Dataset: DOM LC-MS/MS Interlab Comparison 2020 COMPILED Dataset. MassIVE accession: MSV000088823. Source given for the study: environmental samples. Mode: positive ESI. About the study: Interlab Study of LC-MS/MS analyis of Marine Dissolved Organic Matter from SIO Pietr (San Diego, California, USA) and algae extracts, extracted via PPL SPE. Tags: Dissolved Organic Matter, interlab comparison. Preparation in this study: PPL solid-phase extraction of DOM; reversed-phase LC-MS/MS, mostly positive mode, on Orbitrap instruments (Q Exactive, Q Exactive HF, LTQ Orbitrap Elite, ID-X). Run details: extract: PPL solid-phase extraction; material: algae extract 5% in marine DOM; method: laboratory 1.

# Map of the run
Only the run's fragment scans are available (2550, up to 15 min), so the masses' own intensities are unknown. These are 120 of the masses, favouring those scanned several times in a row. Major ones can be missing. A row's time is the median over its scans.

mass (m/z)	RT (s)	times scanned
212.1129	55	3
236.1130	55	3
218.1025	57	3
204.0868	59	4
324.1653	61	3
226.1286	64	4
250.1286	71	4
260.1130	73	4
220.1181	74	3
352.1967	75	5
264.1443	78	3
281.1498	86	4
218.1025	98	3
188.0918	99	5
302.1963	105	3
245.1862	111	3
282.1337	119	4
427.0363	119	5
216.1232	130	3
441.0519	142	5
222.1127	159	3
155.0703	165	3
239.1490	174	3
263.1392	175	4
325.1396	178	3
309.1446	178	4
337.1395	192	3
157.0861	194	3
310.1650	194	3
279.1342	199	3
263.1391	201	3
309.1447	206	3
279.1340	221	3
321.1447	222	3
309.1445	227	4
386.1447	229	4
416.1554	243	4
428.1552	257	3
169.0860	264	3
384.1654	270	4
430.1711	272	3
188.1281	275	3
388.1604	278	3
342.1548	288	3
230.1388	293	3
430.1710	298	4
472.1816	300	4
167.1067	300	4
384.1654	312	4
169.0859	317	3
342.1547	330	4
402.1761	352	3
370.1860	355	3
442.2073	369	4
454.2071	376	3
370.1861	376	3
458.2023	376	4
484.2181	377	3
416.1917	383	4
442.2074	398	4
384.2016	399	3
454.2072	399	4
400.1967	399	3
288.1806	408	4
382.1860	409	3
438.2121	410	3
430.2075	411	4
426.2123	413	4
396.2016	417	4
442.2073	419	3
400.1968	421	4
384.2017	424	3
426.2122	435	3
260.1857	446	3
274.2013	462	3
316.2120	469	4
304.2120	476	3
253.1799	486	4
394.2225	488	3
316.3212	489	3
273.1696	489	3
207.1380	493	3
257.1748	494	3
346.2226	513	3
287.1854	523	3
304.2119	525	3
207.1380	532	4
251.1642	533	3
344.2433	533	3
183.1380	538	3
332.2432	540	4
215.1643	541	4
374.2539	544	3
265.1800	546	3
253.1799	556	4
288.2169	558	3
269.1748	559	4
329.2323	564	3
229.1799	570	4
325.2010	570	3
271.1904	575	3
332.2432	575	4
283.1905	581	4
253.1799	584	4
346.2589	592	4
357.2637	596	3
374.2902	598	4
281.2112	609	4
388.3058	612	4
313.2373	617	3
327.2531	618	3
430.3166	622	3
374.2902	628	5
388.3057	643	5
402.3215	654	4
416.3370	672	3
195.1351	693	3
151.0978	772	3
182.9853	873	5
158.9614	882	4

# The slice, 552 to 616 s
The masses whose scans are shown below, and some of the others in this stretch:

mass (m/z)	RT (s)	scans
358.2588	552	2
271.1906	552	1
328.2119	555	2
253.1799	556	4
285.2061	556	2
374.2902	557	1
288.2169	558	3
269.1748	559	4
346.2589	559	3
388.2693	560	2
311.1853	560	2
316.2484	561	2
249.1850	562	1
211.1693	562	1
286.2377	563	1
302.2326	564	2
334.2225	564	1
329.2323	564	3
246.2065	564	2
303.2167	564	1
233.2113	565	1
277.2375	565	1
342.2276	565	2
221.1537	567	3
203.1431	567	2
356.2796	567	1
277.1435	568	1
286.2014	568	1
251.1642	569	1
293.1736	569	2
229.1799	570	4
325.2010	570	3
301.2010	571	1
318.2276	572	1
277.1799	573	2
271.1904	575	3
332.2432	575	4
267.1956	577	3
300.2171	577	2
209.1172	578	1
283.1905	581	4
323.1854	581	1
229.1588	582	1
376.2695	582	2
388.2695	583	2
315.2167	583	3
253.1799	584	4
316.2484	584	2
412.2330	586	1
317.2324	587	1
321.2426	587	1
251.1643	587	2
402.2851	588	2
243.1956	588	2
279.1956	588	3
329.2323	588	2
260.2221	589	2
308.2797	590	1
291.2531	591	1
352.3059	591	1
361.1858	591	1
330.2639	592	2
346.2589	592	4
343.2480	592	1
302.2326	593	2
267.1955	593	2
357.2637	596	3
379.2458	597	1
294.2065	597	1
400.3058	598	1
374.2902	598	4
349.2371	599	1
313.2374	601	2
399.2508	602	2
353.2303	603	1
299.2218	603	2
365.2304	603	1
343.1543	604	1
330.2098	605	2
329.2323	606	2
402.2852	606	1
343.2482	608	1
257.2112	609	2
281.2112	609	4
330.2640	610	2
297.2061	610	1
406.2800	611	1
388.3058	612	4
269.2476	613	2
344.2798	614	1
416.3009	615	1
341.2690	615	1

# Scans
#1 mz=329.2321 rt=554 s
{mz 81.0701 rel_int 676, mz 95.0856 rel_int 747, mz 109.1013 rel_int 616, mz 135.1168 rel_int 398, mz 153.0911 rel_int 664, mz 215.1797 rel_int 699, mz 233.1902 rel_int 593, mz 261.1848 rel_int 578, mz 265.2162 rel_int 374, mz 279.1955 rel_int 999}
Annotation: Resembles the [M+H]+ spectrum of a known compound (O=C(O)CCCCCCCCCCC(=O)CCCCC(=O)O, m/z 315.2166); the precursor differs by +CH2. So [M+H]+ of C18H32O5. The scaffold is a hypothesis.
Peak assignments: m/z 279.1955 C17H27O3+; m/z 265.2162 C17H29O2+ (CH2O2 + H2O lost); m/z 261.1848 C17H25O2+; m/z 233.1902 C16H25O+; m/z 215.1797 C16H23+; m/z 135.1168 C10H15+; m/z 109.1013 C8H13+; m/z 95.0856 C7H11+; m/z 81.0701 C6H9+

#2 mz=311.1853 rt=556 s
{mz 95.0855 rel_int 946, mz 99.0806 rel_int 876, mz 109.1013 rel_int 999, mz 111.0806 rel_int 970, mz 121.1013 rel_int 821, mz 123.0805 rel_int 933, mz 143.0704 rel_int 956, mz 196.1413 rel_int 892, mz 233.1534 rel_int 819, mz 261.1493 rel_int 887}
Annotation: Ion C17H27O5+, likely [M+H]+ of C17H26O5; structure open.
Peak assignments: m/z 261.1493 C16H21O3+; m/z 233.1534 C15H21O2+ (C2H6O3 lost); m/z 143.0704 C7H11O3+; m/z 123.0805 C8H11O+; m/z 121.1013 C9H13+; m/z 111.0806 C7H11O+; m/z 109.1013 C8H13+; m/z 99.0806 C6H11O+; m/z 95.0855 C7H11+

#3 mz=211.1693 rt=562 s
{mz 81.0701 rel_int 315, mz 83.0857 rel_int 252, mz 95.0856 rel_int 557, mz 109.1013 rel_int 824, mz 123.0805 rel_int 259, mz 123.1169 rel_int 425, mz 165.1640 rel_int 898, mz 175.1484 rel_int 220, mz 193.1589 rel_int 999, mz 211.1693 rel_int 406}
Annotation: Level 3: related to the [M+H-H2O]+ ion of 5-(6-Methyl-6-hydroxyheptyl)furan-2(5H)-one, CC(C)(O)CCCCCC1C=CC(=O)O1, with +CH4 (+16.0313 Da). Ion formula C13H23O2+. Treat the relationship as a lead only.
Peak assignments: m/z 211.1693 C13H23O2+ precursor; m/z 193.1589 C13H21O+ (H2O lost); m/z 175.1484 C13H19+ (2 H2O lost); m/z 165.1640 C12H21+ (CH2O2 lost); m/z 123.1169 C9H15+ (C4H8O2 lost); m/z 123.0805 C8H11O+ (C5H12O lost); m/z 109.1013 C8H13+; m/z 95.0856 C7H11+; m/z 83.0857 C6H11+; m/z 81.0701 C6H9+

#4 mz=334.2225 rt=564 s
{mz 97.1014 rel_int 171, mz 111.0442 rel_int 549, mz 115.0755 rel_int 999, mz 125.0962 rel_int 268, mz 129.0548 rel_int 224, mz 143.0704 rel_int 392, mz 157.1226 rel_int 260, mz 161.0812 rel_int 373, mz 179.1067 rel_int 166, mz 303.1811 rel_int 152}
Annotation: Ion C16H32NO6+, likely [M+NH4]+ of C16H28O6; structure open.
Peak assignments: m/z 303.1811 C15H27O6+ (CH5N lost); m/z 179.1067 C11H15O2+; m/z 161.0812 C7H13O4+; m/z 157.1226 C9H17O2+; m/z 143.0704 C7H11O3+; m/z 129.0548 C6H9O3+; m/z 125.0962 C8H13O+; m/z 115.0755 C6H11O2+; m/z 111.0442 C6H7O2+; m/z 97.1014 C7H13+

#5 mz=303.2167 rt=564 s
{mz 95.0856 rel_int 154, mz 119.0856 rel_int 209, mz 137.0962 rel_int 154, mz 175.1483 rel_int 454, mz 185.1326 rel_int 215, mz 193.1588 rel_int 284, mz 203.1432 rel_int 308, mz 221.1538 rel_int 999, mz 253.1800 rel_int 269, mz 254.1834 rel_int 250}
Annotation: Ion C16H31O5+, likely [M+H]+ of C16H30O5; structure open.
Peak assignments: m/z 253.1800 C15H25O3+; m/z 221.1538 C14H21O2+; m/z 203.1432 C14H19O+; m/z 193.1588 C13H21O+; m/z 185.1326 C14H17+; m/z 175.1483 C13H19+; m/z 137.0962 C9H13O+; m/z 119.0856 C9H11+; m/z 95.0856 C7H11+

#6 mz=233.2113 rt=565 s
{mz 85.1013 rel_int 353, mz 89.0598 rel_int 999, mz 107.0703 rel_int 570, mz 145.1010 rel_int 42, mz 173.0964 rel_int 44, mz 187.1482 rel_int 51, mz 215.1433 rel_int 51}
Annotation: Ion C13H29O3+, likely [M+H]+ of C13H28O3; structure open.
Peak assignments: m/z 107.0703 C4H11O3+; m/z 85.1013 C6H13+
Possible structures for C13H28O3 [M+H]+ (probability): 2-(2-nonoxyethoxy)ethanol, CCCCCCCCCOCCOCCO 0.27; 2-[2-(7-methyloctoxy)ethoxy]ethanol, CC(C)CCCCCCOCCOCCO 0.10; something else 0.63

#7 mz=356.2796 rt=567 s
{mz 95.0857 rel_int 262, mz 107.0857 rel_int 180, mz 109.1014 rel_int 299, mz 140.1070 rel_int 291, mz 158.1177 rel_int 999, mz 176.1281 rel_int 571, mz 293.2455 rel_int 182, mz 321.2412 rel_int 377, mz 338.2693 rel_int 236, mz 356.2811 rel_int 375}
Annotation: Ion formula probably C20H38NO4+. The call may need more than this one scan.
Peak assignments: m/z 356.2811 C20H38NO4+ precursor; m/z 338.2693 C20H36NO3+ (H2O lost); m/z 176.1281 C8H18NO3+; m/z 158.1177 C8H16NO2+; m/z 109.1014 C8H13+; m/z 107.0857 C8H11+; m/z 95.0857 C7H11+

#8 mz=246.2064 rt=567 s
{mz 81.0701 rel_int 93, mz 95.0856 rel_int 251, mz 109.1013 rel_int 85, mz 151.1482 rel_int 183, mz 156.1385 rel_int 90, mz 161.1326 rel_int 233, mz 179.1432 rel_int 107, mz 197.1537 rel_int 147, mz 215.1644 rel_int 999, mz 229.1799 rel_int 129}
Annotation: The ion is C13H28NO3+.
Peak assignments: m/z 229.1799 C13H25O3+ (NH3 lost); m/z 215.1644 C12H23O3+ (CH5N lost); m/z 197.1537 C12H21O2+; m/z 179.1432 C12H19O+; m/z 161.1326 C12H17+; m/z 156.1385 C9H18NO+ (C4H10O2 lost); m/z 151.1482 C11H19+; m/z 109.1013 C8H13+; m/z 95.0856 C7H11+; m/z 81.0701 C6H9+

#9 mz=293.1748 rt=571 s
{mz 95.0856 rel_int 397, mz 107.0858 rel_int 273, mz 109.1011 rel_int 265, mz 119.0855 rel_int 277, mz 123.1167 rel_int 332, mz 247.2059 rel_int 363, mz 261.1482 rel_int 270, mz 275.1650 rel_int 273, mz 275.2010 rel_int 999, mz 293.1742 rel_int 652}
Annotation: The ion is C17H25O4+.
Peak assignments: m/z 293.1742 C17H25O4+ precursor; m/z 275.1650 C17H23O3+ (H2O lost); m/z 261.1482 C16H21O3+ (CH4O lost); m/z 123.1167 C9H15+; m/z 119.0855 C9H11+; m/z 109.1011 C8H13+; m/z 107.0858 C8H11+; m/z 95.0856 C7H11+

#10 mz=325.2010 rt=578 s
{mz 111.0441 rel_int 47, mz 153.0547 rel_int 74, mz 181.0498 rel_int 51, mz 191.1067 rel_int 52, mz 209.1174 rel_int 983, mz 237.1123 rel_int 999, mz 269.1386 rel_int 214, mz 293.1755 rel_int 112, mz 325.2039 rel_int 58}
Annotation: Ion formula probably C18H29O5+.
Peak assignments: m/z 325.2039 C18H29O5+ precursor; m/z 293.1755 C17H25O4+ (CH4O lost); m/z 269.1386 C14H21O5+ (C4H8 lost); m/z 237.1123 C13H17O4+ (C5H12O lost); m/z 209.1174 C12H17O3+; m/z 191.1067 C12H15O2+; m/z 181.0498 C9H9O4+; m/z 153.0547 C8H9O3+; m/z 111.0441 C6H7O2+

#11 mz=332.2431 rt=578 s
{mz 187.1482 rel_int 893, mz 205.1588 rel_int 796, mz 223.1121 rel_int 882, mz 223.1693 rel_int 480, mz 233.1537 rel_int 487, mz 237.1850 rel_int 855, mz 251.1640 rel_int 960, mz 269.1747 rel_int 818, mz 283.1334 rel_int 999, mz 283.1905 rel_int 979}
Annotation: Ion C17H34NO5+, likely [M+NH4]+ of C17H30O5; structure open.
Peak assignments: m/z 283.1905 C16H27O4+; m/z 269.1747 C15H25O4+; m/z 251.1640 C15H23O3+; m/z 237.1850 C15H25O2+; m/z 233.1537 C15H21O2+; m/z 223.1693 C14H23O2+; m/z 205.1588 C14H21O+; m/z 187.1482 C14H19+

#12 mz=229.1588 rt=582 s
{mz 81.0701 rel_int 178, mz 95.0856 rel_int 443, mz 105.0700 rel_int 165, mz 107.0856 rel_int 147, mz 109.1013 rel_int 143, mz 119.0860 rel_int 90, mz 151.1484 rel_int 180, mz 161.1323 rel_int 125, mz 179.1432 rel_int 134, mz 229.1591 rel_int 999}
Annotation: The ion is C16H21O+.
Peak assignments: m/z 229.1591 C16H21O+ precursor; m/z 179.1432 C12H19O+ (C4H2 lost); m/z 161.1323 C12H17+ (C4H4O lost); m/z 119.0860 C9H11+; m/z 109.1013 C8H13+; m/z 107.0856 C8H11+; m/z 105.0700 C8H9+; m/z 95.0856 C7H11+; m/z 81.0701 C6H9+

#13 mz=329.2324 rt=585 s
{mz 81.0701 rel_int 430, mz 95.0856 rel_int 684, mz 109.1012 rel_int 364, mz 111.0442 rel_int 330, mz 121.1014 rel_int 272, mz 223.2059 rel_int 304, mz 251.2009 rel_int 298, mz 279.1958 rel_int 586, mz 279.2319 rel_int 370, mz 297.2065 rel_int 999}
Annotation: Ion C18H33O5+, likely [M+H]+ of C18H32O5; structure open.
Peak assignments: m/z 297.2065 C17H29O4+ (CH4O lost); m/z 279.1958 C17H27O3+; m/z 251.2009 C16H27O2+ (C2H6O3 lost); m/z 223.2059 C15H27O+; m/z 121.1014 C9H13+; m/z 111.0442 C6H7O2+; m/z 109.1012 C8H13+; m/z 95.0856 C7H11+; m/z 81.0701 C6H9+

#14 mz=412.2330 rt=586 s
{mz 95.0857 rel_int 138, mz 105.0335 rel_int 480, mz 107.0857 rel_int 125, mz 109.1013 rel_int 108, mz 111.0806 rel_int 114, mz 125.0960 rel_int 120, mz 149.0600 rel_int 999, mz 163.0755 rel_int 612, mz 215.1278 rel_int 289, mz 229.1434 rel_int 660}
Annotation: Ion C21H34NO7+, likely [M+NH4]+ of C21H30O7; structure open.
Peak assignments: m/z 229.1434 C12H21O4+; m/z 215.1278 C11H19O4+; m/z 163.0755 C10H11O2+; m/z 149.0600 C9H9O2+; m/z 125.0960 C8H13O+; m/z 111.0806 C7H11O+; m/z 109.1013 C8H13+; m/z 107.0857 C8H11+; m/z 105.0335 C7H5O+; m/z 95.0857 C7H11+

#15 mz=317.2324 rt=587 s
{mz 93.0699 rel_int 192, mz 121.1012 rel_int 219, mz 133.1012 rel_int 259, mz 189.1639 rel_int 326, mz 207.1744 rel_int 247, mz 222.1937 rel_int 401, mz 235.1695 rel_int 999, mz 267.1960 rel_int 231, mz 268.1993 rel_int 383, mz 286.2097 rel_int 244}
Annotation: Ion C17H33O5+, likely [M+H]+ of C17H32O5; structure open.
Peak assignments: m/z 267.1960 C16H27O3+; m/z 235.1695 C15H23O2+; m/z 207.1744 C14H23O+; m/z 189.1639 C14H21+; m/z 133.1012 C10H13+; m/z 121.1012 C9H13+; m/z 93.0699 C7H9+

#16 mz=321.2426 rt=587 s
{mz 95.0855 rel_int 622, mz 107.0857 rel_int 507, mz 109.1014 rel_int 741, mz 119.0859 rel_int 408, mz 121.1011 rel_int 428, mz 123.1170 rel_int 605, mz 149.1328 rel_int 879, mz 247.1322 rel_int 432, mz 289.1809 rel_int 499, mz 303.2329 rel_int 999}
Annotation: The ion is C20H33O3+. Likely class: Prenol lipids.
Peak assignments: m/z 303.2329 C20H31O2+ (H2O lost); m/z 149.1328 C11H17+; m/z 123.1170 C9H15+; m/z 121.1011 C9H13+; m/z 119.0859 C9H11+; m/z 109.1014 C8H13+; m/z 107.0857 C8H11+; m/z 95.0855 C7H11+

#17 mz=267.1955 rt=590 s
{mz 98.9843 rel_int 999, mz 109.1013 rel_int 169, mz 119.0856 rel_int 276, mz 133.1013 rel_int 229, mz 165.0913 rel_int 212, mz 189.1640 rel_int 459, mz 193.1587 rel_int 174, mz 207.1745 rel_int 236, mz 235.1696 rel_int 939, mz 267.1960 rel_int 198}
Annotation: The ion is C16H27O3+.
Peak assignments: m/z 267.1960 C16H27O3+ precursor; m/z 235.1696 C15H23O2+ (CH4O lost); m/z 207.1745 C14H23O+ (C2H4O2 lost); m/z 193.1587 C13H21O+ (C3H6O2 lost); m/z 189.1640 C14H21+ (C2H6O3 lost); m/z 165.0913 C10H13O2+; m/z 133.1013 C10H13+; m/z 119.0856 C9H11+; m/z 109.1013 C8H13+

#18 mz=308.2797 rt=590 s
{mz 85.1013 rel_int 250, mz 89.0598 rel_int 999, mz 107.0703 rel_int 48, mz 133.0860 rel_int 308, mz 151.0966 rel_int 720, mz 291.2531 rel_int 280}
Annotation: Ion C16H38NO4+, likely [M+NH4]+ of C16H34O4; structure open. Likely class: Organooxygen compounds.
Peak assignments: m/z 291.2531 C16H35O4+ (NH3 lost); m/z 151.0966 C6H15O4+; m/z 107.0703 C4H11O3+; m/z 85.1013 C6H13+
Possible structures for C16H34O4 [M+NH4]+ (probability): 2-[2-(2-decoxyethoxy)ethoxy]ethanol, CCCCCCCCCCOCCOCCOCCO 0.55; 2-[2-[2-(8-methylnonoxy)ethoxy]ethoxy]ethanol, CC(C)CCCCCCCOCCOCCOCCO 0.11; something else 0.34

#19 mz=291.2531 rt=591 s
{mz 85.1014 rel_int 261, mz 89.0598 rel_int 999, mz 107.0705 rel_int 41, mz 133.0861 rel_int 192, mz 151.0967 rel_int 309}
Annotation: Elutes with scan 18, and together they fit one molecule, C16H34O4, as [M+NH4]+ there and [M+H]+ here. The ion is then C16H35O4+.
Peak assignments: m/z 151.0967 C6H15O4+; m/z 107.0705 C4H11O3+; m/z 85.1014 C6H13+

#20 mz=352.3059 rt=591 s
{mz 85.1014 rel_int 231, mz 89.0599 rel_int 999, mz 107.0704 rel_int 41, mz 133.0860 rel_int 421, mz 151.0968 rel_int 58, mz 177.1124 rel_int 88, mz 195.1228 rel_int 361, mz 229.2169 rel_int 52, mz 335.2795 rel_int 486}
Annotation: Ion C18H42NO5+, likely [M+NH4]+ of C18H38O5; structure open. Likely class: Organooxygen compounds.
Peak assignments: m/z 335.2795 C18H39O5+ (NH3 lost); m/z 195.1228 C8H19O5+; m/z 151.0968 C6H15O4+; m/z 107.0704 C4H11O3+; m/z 85.1014 C6H13+
Possible structures for C18H38O5 [M+NH4]+ (probability): 2-[2-[2-(2-decoxyethoxy)ethoxy]ethoxy]ethanol, CCCCCCCCCCOCCOCCOCCOCCO 0.37; 2-[2-[2-[2-(8-methylnonoxy)ethoxy]ethoxy]ethoxy]ethanol, CC(C)CCCCCCCOCCOCCOCCOCCO 0.05; something else 0.58

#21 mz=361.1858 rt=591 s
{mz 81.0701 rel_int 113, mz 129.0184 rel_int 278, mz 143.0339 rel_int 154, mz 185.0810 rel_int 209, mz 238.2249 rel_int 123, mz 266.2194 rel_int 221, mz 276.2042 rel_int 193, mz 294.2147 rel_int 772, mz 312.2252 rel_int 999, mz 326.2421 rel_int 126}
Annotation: Fragments with one fitting formula: 143.0339 C6H7O4+, 129.0184 C5H5O4+, 81.0701 C6H9+.

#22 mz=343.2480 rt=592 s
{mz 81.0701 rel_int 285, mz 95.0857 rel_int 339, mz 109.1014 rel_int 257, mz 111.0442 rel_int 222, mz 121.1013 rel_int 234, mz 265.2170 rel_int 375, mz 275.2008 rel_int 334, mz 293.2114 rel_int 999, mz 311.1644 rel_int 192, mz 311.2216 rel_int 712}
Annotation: Ion C19H35O5+, likely [M+H]+ of C19H34O5; structure open.
Peak assignments: m/z 311.2216 C18H31O4+ (CH4O lost); m/z 293.2114 C18H29O3+; m/z 275.2008 C18H27O2+; m/z 265.2170 C17H29O2+ (C2H6O3 lost); m/z 121.1013 C9H13+; m/z 111.0442 C6H7O2+; m/z 109.1014 C8H13+; m/z 95.0857 C7H11+; m/z 81.0701 C6H9+

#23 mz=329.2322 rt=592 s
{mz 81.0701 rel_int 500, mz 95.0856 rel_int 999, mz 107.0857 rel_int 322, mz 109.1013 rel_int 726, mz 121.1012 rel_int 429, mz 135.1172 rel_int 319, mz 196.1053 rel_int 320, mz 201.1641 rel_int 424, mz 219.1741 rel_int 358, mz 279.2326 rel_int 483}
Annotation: Ion formula probably C18H33O5+.
Peak assignments: m/z 219.1741 C15H23O+; m/z 201.1641 C15H21+; m/z 135.1172 C10H15+; m/z 121.1012 C9H13+; m/z 109.1013 C8H13+; m/z 107.0857 C8H11+; m/z 95.0856 C7H11+; m/z 81.0701 C6H9+

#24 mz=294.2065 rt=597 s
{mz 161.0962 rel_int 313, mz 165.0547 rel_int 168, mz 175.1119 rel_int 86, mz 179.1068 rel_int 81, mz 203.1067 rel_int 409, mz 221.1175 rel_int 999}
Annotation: The ion is C17H28NO3+. Likely class: Benzene and substituted derivatives.
Peak assignments: m/z 221.1175 C13H17O3+ (C4H11N lost); m/z 179.1068 C11H15O2+; m/z 175.1119 C12H15O+; m/z 165.0547 C9H9O3+; m/z 161.0962 C11H13O+

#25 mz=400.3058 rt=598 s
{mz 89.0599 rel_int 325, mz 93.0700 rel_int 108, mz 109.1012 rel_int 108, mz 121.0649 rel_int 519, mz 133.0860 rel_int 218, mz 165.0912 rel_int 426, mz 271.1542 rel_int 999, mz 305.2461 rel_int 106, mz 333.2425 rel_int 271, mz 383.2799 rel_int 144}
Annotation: The ion is C22H42NO5+. Likely class: Benzene and substituted derivatives.
Peak assignments: m/z 383.2799 C22H39O5+ (NH3 lost); m/z 333.2425 C21H33O3+; m/z 271.1542 C14H23O5+; m/z 165.0912 C10H13O2+; m/z 121.0649 C8H9O+; m/z 109.1012 C8H13+; m/z 93.0700 C7H9+

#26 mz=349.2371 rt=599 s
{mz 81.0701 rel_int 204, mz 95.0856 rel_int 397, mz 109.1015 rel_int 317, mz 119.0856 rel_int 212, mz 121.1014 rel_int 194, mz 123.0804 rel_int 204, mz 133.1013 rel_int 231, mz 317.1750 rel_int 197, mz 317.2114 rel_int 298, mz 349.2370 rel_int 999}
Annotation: The ion is C21H33O4+.
Peak assignments: m/z 349.2370 C21H33O4+ precursor; m/z 317.2114 C20H29O3+ (CH4O lost); m/z 133.1013 C10H13+; m/z 123.0804 C8H11O+; m/z 121.1014 C9H13+; m/z 119.0856 C9H11+; m/z 109.1015 C8H13+; m/z 95.0856 C7H11+; m/z 81.0701 C6H9+

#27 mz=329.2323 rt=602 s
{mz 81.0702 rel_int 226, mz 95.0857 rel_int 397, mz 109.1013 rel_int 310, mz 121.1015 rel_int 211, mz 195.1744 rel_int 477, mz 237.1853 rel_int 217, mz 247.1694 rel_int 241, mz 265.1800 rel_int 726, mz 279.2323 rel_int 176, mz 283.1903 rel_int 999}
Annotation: Ion C18H33O5+, likely [M+H]+ of C18H32O5; structure open.
Peak assignments: m/z 283.1903 C16H27O4+ (C2H6O lost); m/z 265.1800 C16H25O3+; m/z 247.1694 C16H23O2+; m/z 237.1853 C15H25O2+ (C3H8O3 lost); m/z 195.1744 C13H23O+; m/z 121.1015 C9H13+; m/z 109.1013 C8H13+; m/z 95.0857 C7H11+; m/z 81.0702 C6H9+

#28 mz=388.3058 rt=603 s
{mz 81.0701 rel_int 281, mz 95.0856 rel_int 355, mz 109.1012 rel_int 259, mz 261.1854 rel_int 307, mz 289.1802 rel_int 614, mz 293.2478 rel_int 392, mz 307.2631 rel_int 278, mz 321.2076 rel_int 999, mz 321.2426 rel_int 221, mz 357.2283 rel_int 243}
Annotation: Ion C21H42NO5+, likely [M+NH4]+ of C21H38O5; structure open.
Peak assignments: m/z 321.2426 C20H33O3+; m/z 307.2631 C20H35O2+; m/z 293.2478 C19H33O2+; m/z 109.1012 C8H13+; m/z 95.0856 C7H11+; m/z 81.0701 C6H9+

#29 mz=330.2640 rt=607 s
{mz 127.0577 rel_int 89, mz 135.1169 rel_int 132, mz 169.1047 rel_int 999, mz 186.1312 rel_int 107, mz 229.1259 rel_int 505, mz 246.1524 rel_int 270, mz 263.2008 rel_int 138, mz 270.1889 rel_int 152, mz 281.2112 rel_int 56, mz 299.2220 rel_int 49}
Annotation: Ion formula probably C18H36NO4+. Some main peaks are unassigned, so the spectrum may be mixed.

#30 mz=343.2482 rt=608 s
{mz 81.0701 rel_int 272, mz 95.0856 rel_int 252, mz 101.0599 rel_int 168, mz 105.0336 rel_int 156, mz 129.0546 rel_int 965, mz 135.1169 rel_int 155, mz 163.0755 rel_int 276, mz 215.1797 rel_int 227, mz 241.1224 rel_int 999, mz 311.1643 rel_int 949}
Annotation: Ion C19H35O5+, likely [M+H]+ of C19H34O5; structure open. This scan alone may not settle the call.
Peak assignments: m/z 215.1797 C16H23+; m/z 163.0755 C10H11O2+; m/z 135.1169 C10H15+; m/z 129.0546 C6H9O3+; m/z 105.0336 C7H5O+; m/z 101.0599 C5H9O2+; m/z 95.0856 C7H11+; m/z 81.0701 C6H9+

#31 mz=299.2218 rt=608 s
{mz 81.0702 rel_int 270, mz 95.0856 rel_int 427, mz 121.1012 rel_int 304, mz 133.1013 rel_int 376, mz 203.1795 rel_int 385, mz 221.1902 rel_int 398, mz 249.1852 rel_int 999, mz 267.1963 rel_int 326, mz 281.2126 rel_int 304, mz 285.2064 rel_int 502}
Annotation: Tentatively the lipid FA 16:2;O2 methyl ester (C17H30O4, [M+H]+).
Peak assignments: m/z 285.2064 C16H29O4+ (CH2 lost); m/z 267.1963 C16H27O3+ (CH4O lost); m/z 249.1852 C16H25O2+; m/z 221.1902 C15H25O+ (C2H6O3 lost); m/z 203.1795 C15H23+; m/z 133.1013 C10H13+; m/z 121.1012 C9H13+; m/z 95.0856 C7H11+; m/z 81.0702 C6H9+

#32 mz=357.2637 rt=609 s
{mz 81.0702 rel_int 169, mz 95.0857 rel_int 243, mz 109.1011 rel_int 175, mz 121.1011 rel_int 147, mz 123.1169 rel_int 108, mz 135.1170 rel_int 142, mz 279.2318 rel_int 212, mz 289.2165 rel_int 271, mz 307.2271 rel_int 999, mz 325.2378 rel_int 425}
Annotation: Ion C20H37O5+, likely [M+H]+ of C20H36O5; structure open.
Peak assignments: m/z 325.2378 C19H33O4+ (CH4O lost); m/z 307.2271 C19H31O3+; m/z 289.2165 C19H29O2+; m/z 279.2318 C18H31O2+ (C2H6O3 lost); m/z 135.1170 C10H15+; m/z 123.1169 C9H15+; m/z 121.1011 C9H13+; m/z 109.1011 C8H13+; m/z 95.0857 C7H11+; m/z 81.0702 C6H9+

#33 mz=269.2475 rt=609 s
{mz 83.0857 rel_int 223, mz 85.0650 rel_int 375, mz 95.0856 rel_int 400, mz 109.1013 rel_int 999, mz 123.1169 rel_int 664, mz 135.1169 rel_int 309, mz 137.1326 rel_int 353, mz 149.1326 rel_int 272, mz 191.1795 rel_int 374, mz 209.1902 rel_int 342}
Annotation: Ion C17H33O2+, likely [M+H]+ of C17H32O2; structure open.
Peak assignments: m/z 209.1902 C14H25O+ (C3H8O lost); m/z 191.1795 C14H23+; m/z 137.1326 C10H17+; m/z 135.1169 C10H15+; m/z 123.1169 C9H15+; m/z 109.1013 C8H13+; m/z 95.0856 C7H11+; m/z 85.0650 C5H9O+; m/z 83.0857 C6H11+

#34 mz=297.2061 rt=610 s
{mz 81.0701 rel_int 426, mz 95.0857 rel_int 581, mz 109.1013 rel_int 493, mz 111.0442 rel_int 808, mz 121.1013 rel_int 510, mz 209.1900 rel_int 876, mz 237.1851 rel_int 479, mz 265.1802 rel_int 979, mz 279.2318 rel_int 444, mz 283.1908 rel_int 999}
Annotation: The ion is C17H29O4+.
Peak assignments: m/z 283.1908 C16H27O4+ (CH2 lost); m/z 265.1802 C16H25O3+ (CH4O lost); m/z 237.1851 C15H25O2+ (C2H4O2 lost); m/z 209.1900 C14H25O+ (C3H4O3 lost); m/z 121.1013 C9H13+; m/z 111.0442 C6H7O2+; m/z 109.1013 C8H13+; m/z 95.0857 C7H11+; m/z 81.0701 C6H9+

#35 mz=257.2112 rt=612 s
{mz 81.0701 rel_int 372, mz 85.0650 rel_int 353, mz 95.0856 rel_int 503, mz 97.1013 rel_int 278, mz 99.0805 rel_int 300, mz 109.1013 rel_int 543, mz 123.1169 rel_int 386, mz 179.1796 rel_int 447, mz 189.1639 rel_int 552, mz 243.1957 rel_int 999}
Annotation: The ion is C15H29O3+.
Peak assignments: m/z 243.1957 C14H27O3+ (CH2 lost); m/z 189.1639 C14H21+; m/z 179.1796 C13H23+ (C2H6O3 lost); m/z 123.1169 C9H15+; m/z 109.1013 C8H13+; m/z 99.0805 C6H11O+; m/z 97.1013 C7H13+; m/z 95.0856 C7H11+; m/z 85.0650 C5H9O+; m/z 81.0701 C6H9+

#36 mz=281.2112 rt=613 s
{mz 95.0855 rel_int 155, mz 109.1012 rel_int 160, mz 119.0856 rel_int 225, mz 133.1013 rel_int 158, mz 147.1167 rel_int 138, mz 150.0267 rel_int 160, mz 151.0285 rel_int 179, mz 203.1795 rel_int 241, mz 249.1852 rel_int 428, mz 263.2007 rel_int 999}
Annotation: The ion is C17H29O3+.
Peak assignments: m/z 263.2007 C17H27O2+ (H2O lost); m/z 249.1852 C16H25O2+ (CH4O lost); m/z 203.1795 C15H23+ (C2H6O3 lost); m/z 147.1167 C11H15+; m/z 133.1013 C10H13+; m/z 119.0856 C9H11+; m/z 109.1012 C8H13+; m/z 95.0855 C7H11+

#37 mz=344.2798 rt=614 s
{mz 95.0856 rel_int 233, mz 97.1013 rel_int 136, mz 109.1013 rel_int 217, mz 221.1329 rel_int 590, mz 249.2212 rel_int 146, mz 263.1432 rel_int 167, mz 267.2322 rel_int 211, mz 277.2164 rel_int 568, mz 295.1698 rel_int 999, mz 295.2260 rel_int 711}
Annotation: Ion C19H38NO4+, likely [M+NH4]+ of C19H34O4; structure open.
Peak assignments: m/z 295.2260 C18H31O3+; m/z 277.2164 C18H29O2+; m/z 267.2322 C17H31O2+ (C2H7NO2 lost); m/z 249.2212 C17H29O+; m/z 109.1013 C8H13+; m/z 97.1013 C7H13+; m/z 95.0856 C7H11+

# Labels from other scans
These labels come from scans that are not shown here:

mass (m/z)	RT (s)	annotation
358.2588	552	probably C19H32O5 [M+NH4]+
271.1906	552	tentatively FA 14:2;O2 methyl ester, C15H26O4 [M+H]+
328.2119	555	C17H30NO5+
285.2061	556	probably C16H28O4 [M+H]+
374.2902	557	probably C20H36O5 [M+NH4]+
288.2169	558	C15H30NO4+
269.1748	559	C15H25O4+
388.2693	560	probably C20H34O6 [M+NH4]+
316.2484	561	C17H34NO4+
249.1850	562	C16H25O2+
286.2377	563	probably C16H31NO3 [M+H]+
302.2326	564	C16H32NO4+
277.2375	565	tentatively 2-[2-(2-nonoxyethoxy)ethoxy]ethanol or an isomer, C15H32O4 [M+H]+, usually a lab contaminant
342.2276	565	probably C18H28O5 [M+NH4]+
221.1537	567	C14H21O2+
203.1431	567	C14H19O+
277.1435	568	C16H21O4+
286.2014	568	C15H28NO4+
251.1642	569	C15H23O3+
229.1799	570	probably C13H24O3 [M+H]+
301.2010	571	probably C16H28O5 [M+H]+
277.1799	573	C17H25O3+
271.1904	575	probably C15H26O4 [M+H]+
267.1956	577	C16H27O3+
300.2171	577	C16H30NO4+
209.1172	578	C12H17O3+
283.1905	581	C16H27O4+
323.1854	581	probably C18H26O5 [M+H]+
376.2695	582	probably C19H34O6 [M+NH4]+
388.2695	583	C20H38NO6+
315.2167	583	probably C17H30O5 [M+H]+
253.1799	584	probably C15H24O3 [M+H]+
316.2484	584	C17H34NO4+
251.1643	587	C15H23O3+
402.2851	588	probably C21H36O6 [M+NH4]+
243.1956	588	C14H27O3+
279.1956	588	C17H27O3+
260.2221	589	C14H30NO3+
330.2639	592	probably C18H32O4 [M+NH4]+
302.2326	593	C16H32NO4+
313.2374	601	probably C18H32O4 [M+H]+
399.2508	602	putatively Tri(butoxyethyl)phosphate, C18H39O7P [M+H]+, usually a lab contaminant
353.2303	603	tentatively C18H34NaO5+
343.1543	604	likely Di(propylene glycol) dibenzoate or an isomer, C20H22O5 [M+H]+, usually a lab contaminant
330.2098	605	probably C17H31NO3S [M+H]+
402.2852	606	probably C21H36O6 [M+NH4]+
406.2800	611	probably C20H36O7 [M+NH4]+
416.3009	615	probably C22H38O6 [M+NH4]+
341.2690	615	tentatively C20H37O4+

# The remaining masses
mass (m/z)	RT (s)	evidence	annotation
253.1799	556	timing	probably [M+H-H2O]+ of the molecule that gives 271.1906 (tentatively FA 14:2;O2 methyl ester)
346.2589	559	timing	probably [M+NH4]+ of the molecule that gives 329.2323 (C18H32O5)
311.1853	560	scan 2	probably C17H26O5 [M+H]+
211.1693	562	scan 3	C13H23O2+
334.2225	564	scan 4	probably C16H28O6 [M+NH4]+
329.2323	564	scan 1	probably C18H32O5 [M+H]+
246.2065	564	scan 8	C13H28NO3+
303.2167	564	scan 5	probably C16H30O5 [M+H]+
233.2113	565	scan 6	probably C13H28O3 [M+H]+
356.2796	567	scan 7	tentatively C20H38NO4+
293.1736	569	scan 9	C17H25O4+
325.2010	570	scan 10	tentatively C18H29O5+
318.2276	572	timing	probably [M+NH4]+ of the molecule that gives 301.2010 (C16H28O5)
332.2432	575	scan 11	probably C17H30O5 [M+NH4]+
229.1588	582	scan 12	C16H21O+
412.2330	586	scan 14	probably C21H30O7 [M+NH4]+
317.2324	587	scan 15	probably C17H32O5 [M+H]+
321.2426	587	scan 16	C20H33O3+
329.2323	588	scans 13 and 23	probably C18H32O5 [M+H]+
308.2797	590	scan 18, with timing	probably [M+NH4]+ of the molecule that gives 291.2531 (C16H34O4)
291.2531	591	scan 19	probably C16H34O4 [M+H]+
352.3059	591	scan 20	probably C18H38O5 [M+NH4]+
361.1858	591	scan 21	unlabelled
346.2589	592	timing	probably [M+NH4]+ of the molecule that gives 329.2323 (C18H32O5)
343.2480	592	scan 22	probably C19H34O5 [M+H]+
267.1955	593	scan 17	C16H27O3+
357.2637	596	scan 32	probably C20H36O5 [M+H]+
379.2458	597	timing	probably [M+Na]+ of the molecule that gives 357.2637 (C20H36O5)
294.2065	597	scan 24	C17H28NO3+
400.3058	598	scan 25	C22H42NO5+
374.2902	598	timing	probably [M+NH4]+ of the molecule that gives 357.2637 (C20H36O5)
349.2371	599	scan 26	C21H33O4+
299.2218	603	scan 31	tentatively FA 16:2;O2 methyl ester, C17H30O4 [M+H]+
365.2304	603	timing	probably [M+Na]+ of the molecule that gives 343.2482 (C19H34O5)
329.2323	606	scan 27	probably C18H32O5 [M+H]+
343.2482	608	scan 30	probably C19H34O5 [M+H]+
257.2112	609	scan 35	C15H29O3+
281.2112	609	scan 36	C17H29O3+
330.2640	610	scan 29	tentatively C18H36NO4+ (the spectrum may be mixed)
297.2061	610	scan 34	C17H29O4+
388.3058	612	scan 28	probably C21H38O5 [M+NH4]+
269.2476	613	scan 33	probably C17H32O2 [M+H]+
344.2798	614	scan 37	probably C19H34O4 [M+NH4]+

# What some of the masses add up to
- At 552 s, 2 masses probably come from one molecule, tentatively FA 14:2;O2 methyl ester (C15H26O4): 271.1906 [M+H]+ and 253.1799 [M+H-H2O]+.
- At 564 s, 2 masses probably come from one molecule, C18H32O5: 329.2323 [M+H]+ and 346.2589 [M+NH4]+.
- At 571 s, 2 masses probably come from one molecule, C16H28O5: 301.2010 [M+H]+ and 318.2276 [M+NH4]+.
- At 588 s, 2 masses probably come from one molecule, C18H32O5: 329.2323 [M+H]+ and 346.2589 [M+NH4]+.
- At 591 s, 2 masses probably come from one molecule, C16H34O4: 291.2531 [M+H]+ and 308.2797 [M+NH4]+.
- At 596 s, 3 masses probably come from one molecule, C20H36O5: 357.2637 [M+H]+, 379.2458 [M+Na]+ and 374.2902 [M+NH4]+.
- At 608 s, 2 masses probably come from one molecule, C19H34O5: 343.2482 [M+H]+ and 365.2304 [M+Na]+.